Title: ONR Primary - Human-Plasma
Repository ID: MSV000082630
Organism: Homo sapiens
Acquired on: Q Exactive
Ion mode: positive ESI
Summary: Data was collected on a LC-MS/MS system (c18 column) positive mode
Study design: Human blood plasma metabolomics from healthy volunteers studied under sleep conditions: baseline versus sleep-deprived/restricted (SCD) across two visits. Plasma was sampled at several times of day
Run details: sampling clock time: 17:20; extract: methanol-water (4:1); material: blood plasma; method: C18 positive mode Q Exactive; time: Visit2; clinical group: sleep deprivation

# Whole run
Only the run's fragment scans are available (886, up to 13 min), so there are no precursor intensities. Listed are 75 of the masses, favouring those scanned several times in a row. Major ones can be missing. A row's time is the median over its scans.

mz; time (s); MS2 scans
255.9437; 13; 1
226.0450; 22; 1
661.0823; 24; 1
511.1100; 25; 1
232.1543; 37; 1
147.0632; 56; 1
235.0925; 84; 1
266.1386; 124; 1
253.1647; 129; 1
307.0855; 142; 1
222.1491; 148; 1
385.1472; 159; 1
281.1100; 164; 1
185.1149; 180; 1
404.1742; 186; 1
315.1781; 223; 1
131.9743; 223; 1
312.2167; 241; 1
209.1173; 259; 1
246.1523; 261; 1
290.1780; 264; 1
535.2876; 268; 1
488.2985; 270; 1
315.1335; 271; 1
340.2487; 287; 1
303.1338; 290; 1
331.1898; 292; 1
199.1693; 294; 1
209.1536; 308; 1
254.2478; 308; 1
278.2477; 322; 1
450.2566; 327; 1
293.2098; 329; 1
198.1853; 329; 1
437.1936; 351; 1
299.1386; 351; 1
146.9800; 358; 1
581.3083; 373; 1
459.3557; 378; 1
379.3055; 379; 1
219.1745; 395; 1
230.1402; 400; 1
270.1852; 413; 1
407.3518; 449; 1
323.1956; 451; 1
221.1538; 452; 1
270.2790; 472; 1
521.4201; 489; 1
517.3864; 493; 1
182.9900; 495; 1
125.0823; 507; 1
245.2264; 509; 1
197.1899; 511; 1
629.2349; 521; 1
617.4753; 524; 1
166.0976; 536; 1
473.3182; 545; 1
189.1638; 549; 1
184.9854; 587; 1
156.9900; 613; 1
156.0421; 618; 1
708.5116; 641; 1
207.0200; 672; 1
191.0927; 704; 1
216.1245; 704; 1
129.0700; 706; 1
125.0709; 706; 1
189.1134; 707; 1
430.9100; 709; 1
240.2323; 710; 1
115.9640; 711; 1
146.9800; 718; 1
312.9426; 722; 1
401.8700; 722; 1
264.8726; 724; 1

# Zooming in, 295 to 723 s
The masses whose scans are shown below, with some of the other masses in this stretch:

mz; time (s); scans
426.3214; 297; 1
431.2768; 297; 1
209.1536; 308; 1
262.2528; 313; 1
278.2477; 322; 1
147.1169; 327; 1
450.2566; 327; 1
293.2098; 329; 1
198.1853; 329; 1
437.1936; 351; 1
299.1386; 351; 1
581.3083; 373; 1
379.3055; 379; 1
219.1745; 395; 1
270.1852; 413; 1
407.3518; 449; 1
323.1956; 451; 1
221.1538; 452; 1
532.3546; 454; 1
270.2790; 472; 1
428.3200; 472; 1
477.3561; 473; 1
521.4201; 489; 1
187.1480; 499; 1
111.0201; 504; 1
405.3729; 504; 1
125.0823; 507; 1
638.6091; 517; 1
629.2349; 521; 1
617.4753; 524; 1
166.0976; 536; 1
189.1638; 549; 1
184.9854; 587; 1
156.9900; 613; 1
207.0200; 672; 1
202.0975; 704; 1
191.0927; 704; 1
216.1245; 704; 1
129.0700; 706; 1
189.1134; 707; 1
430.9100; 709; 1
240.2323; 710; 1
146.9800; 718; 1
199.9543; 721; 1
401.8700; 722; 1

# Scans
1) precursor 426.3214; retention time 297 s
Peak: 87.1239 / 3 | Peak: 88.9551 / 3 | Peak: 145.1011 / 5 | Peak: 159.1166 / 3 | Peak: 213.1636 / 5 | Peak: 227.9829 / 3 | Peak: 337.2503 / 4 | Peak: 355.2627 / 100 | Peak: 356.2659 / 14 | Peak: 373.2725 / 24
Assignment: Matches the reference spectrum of cholic acid. Formula C24H40O5, ion [M+NH4]+, structure CC(CCC(=O)O)C1CCC2C3C(O)CC4CC(O)CCC4(C)C3CC(O)C12C. Compound class: Steroids and steroid derivatives.
Peaks: m/z 159.1166 C12H15+; m/z 213.1636 C16H21+; m/z 355.2627 C24H35O2+; m/z 373.2725 C24H37O3+ (2 H2O + NH3 lost)

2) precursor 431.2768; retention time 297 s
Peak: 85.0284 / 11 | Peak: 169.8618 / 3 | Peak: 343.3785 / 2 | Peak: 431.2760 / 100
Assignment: Comes out with scan 1, and the two masses fit one molecule, C24H40O5, as [M+NH4]+ there and [M+Na]+ here. That would make the ion C24H40NaO5+.
Peaks: m/z 85.0284 C4H5O2+; m/z 431.2760 C24H40NaO5+ (precursor)

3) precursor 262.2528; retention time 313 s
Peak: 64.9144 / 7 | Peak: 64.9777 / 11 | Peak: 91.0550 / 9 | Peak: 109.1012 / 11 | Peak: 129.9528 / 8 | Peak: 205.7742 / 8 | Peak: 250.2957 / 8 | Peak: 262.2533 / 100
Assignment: Best ion formula, uncertain: C18H32N+.

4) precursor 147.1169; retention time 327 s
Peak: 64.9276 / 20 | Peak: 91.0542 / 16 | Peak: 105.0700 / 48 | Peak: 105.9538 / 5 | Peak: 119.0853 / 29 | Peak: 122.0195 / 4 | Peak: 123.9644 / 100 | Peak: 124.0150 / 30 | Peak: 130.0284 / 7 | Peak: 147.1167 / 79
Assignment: Best ion formula, uncertain: C11H15+.

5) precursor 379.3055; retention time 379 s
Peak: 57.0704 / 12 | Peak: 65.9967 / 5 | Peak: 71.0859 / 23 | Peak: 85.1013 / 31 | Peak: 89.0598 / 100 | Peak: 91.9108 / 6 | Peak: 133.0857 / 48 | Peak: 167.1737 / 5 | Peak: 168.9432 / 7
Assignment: [M+H]+ of C20H42O6; a weak lead is 2-[2-[2-[2-(2-decoxyethoxy)ethoxy]ethoxy]ethoxy]ethanol, CCCCCCCCCCOCCOCCOCCOCCOCCO or something close to it. (p = 0.61). Likely class: Organooxygen compounds.
Peaks: m/z 57.0704 C4H9+; m/z 71.0859 C5H11+; m/z 85.1013 C6H13+; m/z 89.0598 C4H9O2+; m/z 133.0857 C6H13O3+

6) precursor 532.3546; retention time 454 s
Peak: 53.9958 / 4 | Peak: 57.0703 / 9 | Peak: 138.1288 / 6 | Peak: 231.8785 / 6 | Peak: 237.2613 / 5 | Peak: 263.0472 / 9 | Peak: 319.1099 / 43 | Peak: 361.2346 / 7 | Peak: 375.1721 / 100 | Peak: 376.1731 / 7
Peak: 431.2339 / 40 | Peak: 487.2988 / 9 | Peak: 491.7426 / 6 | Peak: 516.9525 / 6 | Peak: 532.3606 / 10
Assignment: Small ions: 57.0703 C4H9+. Candidate ion formulas, none certain: C31H51NO4P+ 0.39. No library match.

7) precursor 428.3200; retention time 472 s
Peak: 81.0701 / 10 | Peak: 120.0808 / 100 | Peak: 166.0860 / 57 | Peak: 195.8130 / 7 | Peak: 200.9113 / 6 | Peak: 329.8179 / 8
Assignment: Small ions: 120.0808 C8H10N+, 81.0701 C6H9+. Often a marker: 120.0808 (phenylalanine immonium); isomers are possible. Candidate ion formulas, none certain: C24H46NO3S+ 0.45. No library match.

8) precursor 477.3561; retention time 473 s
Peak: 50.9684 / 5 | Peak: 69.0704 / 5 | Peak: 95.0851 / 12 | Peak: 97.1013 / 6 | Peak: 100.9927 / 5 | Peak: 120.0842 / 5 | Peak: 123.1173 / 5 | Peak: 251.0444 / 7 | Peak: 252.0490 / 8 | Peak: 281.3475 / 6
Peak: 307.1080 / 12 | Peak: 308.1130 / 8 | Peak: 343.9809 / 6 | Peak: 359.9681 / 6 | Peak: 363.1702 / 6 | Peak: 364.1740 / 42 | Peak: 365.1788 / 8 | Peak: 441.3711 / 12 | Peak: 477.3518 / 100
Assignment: Small ions: 123.1173 C9H15+, 97.1013 C7H13+, 95.0851 C7H11+, 69.0704 C5H9+. No formula scored well. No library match.

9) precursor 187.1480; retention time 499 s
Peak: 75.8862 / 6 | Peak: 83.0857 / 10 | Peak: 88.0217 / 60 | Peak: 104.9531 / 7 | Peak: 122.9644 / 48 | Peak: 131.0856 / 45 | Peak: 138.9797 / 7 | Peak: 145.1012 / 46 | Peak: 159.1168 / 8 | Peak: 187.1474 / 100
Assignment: Ion formula C14H19+; adduct and structure open.

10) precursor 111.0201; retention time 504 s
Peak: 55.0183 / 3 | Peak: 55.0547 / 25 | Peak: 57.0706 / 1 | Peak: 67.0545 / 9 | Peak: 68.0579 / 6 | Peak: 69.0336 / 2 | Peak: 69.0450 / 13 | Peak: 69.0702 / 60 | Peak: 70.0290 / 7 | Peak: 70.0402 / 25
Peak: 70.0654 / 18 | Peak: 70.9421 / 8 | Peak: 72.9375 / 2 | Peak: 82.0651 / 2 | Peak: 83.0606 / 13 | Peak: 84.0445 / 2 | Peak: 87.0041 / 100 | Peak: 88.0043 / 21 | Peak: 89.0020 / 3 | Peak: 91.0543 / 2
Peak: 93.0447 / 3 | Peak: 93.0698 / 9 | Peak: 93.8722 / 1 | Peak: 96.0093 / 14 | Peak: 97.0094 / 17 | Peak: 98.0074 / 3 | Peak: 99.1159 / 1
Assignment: No formula scored well. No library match.

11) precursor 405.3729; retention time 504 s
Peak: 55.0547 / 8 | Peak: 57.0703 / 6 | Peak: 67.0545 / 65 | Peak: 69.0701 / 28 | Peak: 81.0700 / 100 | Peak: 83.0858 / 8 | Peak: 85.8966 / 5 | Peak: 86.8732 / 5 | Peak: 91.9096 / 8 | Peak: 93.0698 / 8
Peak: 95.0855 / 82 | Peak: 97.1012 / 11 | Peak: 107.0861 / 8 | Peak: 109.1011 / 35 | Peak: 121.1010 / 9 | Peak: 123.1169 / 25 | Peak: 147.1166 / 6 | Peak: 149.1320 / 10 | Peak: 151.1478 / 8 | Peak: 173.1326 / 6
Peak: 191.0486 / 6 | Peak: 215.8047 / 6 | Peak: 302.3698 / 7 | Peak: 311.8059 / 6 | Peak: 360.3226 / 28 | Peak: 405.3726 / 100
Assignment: Likely formula C27H48O2 ([M+H]+, ion C27H49O2+). (p = 0.84).
Peaks: m/z 55.0547 C4H7+; m/z 57.0703 C4H9+; m/z 67.0545 C5H7+; m/z 69.0701 C5H9+; m/z 81.0700 C6H9+; m/z 83.0858 C6H11+; m/z 93.0698 C7H9+; m/z 95.0855 C7H11+; m/z 97.1012 C7H13+; m/z 107.0861 C8H11+; m/z 109.1011 C8H13+; m/z 121.1010 C9H13+; m/z 123.1169 C9H15+; m/z 147.1166 C11H15+; m/z 149.1320 C11H17+; m/z 151.1478 C11H19+; m/z 173.1326 C13H17+; m/z 405.3726 C27H49O2+ (precursor)

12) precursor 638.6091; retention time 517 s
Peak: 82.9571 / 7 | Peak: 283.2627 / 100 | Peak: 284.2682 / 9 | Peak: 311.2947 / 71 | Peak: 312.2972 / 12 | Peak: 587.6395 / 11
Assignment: Best ion formula, uncertain: C40H80NO4+. (p = 0.84).
Peaks: m/z 283.2627 C18H35O2+; m/z 311.2947 C20H39O2+

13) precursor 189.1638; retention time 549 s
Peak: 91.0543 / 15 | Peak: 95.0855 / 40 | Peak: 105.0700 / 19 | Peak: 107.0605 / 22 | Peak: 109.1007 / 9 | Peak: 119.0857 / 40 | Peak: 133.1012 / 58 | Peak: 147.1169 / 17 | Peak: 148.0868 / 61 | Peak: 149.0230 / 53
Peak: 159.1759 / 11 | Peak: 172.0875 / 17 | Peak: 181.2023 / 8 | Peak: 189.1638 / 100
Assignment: Ion formula C14H21+; adduct and structure open. (p = 1.00).
Peaks: m/z 91.0543 C7H7+ (C7H14 lost); m/z 95.0855 C7H11+ (C7H10 lost); m/z 105.0700 C8H9+ (C6H12 lost); m/z 109.1007 C8H13+ (C6H8 lost); m/z 119.0857 C9H11+ (C5H10 lost); m/z 133.1012 C10H13+ (C4H8 lost); m/z 147.1169 C11H15+ (C3H6 lost); m/z 189.1638 C14H21+ (precursor)

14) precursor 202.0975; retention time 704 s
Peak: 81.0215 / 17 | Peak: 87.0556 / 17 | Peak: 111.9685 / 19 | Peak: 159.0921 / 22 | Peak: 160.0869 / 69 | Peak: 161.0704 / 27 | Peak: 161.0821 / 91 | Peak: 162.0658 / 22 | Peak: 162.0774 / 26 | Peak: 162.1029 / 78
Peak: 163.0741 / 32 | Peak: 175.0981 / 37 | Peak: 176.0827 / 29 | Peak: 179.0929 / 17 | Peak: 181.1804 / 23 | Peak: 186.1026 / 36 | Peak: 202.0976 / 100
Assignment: Losses from the precursor: C2H2O to 160.0869, HNCO to 159.0921. Small ions: 162.1029 C9H12N3+, 162.0774 C7H8N5+, 161.0821 C8H9N4+, 160.0869 C9H10N3+, 159.0921 C10H11N2+. Often a marker: 159.0921 (tryptophan immonium); isomers are possible. No formula scored well. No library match.

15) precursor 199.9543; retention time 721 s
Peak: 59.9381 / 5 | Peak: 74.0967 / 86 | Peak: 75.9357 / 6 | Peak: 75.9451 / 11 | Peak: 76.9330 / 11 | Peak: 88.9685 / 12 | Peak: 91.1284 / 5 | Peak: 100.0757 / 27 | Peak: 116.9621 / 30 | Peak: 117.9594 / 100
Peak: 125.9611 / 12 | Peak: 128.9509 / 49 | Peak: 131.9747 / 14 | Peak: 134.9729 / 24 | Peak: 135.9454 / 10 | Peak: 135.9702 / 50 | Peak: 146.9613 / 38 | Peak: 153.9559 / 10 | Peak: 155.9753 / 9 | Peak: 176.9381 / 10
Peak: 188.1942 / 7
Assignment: Likely inorganic or metal-containing ion. (p = 0.80)

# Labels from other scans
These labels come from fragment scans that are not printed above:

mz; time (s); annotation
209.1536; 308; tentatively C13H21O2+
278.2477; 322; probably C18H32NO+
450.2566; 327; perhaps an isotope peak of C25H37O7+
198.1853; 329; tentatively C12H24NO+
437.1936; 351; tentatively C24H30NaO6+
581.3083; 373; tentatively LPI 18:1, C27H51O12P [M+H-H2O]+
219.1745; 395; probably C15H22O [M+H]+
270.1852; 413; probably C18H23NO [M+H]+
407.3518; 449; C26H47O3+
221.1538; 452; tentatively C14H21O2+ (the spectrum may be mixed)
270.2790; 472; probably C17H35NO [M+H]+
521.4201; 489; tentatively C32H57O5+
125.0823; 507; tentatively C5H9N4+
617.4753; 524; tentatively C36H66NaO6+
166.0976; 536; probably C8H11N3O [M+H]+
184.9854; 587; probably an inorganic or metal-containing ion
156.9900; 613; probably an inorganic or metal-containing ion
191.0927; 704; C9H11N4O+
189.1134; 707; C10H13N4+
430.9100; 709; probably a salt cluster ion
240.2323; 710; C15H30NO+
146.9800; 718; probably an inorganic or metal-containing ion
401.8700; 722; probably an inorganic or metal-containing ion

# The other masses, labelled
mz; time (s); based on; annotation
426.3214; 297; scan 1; putatively cholic acid, C24H40O5 [M+NH4]+
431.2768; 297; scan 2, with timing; probably [M+Na]+ of the molecule that gives 426.3214 (putatively cholic acid)
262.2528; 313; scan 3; tentatively C18H32N+
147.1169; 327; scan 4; tentatively C11H15+
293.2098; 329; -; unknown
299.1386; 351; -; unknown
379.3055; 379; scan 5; tentatively 2-[2-[2-[2-(2-decoxyethoxy)ethoxy]ethoxy]ethoxy]ethanol or an isomer, C20H42O6 [M+H]+, usually a lab contaminant
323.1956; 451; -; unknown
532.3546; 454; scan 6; unknown
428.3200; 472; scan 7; unknown
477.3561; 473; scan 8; unknown
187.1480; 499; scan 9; probably C14H19+
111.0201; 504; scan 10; unknown
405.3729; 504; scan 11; probably C27H48O2 [M+H]+
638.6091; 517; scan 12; tentatively C40H80NO4+
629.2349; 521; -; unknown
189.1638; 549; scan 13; C14H21+
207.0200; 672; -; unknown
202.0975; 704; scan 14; unknown
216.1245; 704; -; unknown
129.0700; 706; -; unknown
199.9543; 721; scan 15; probably an inorganic or metal-containing ion

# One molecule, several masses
- At 297 s, 2 masses probably come from one molecule, putatively cholic acid (C24H40O5): 426.3214 [M+NH4]+ and 431.2768 [M+Na]+.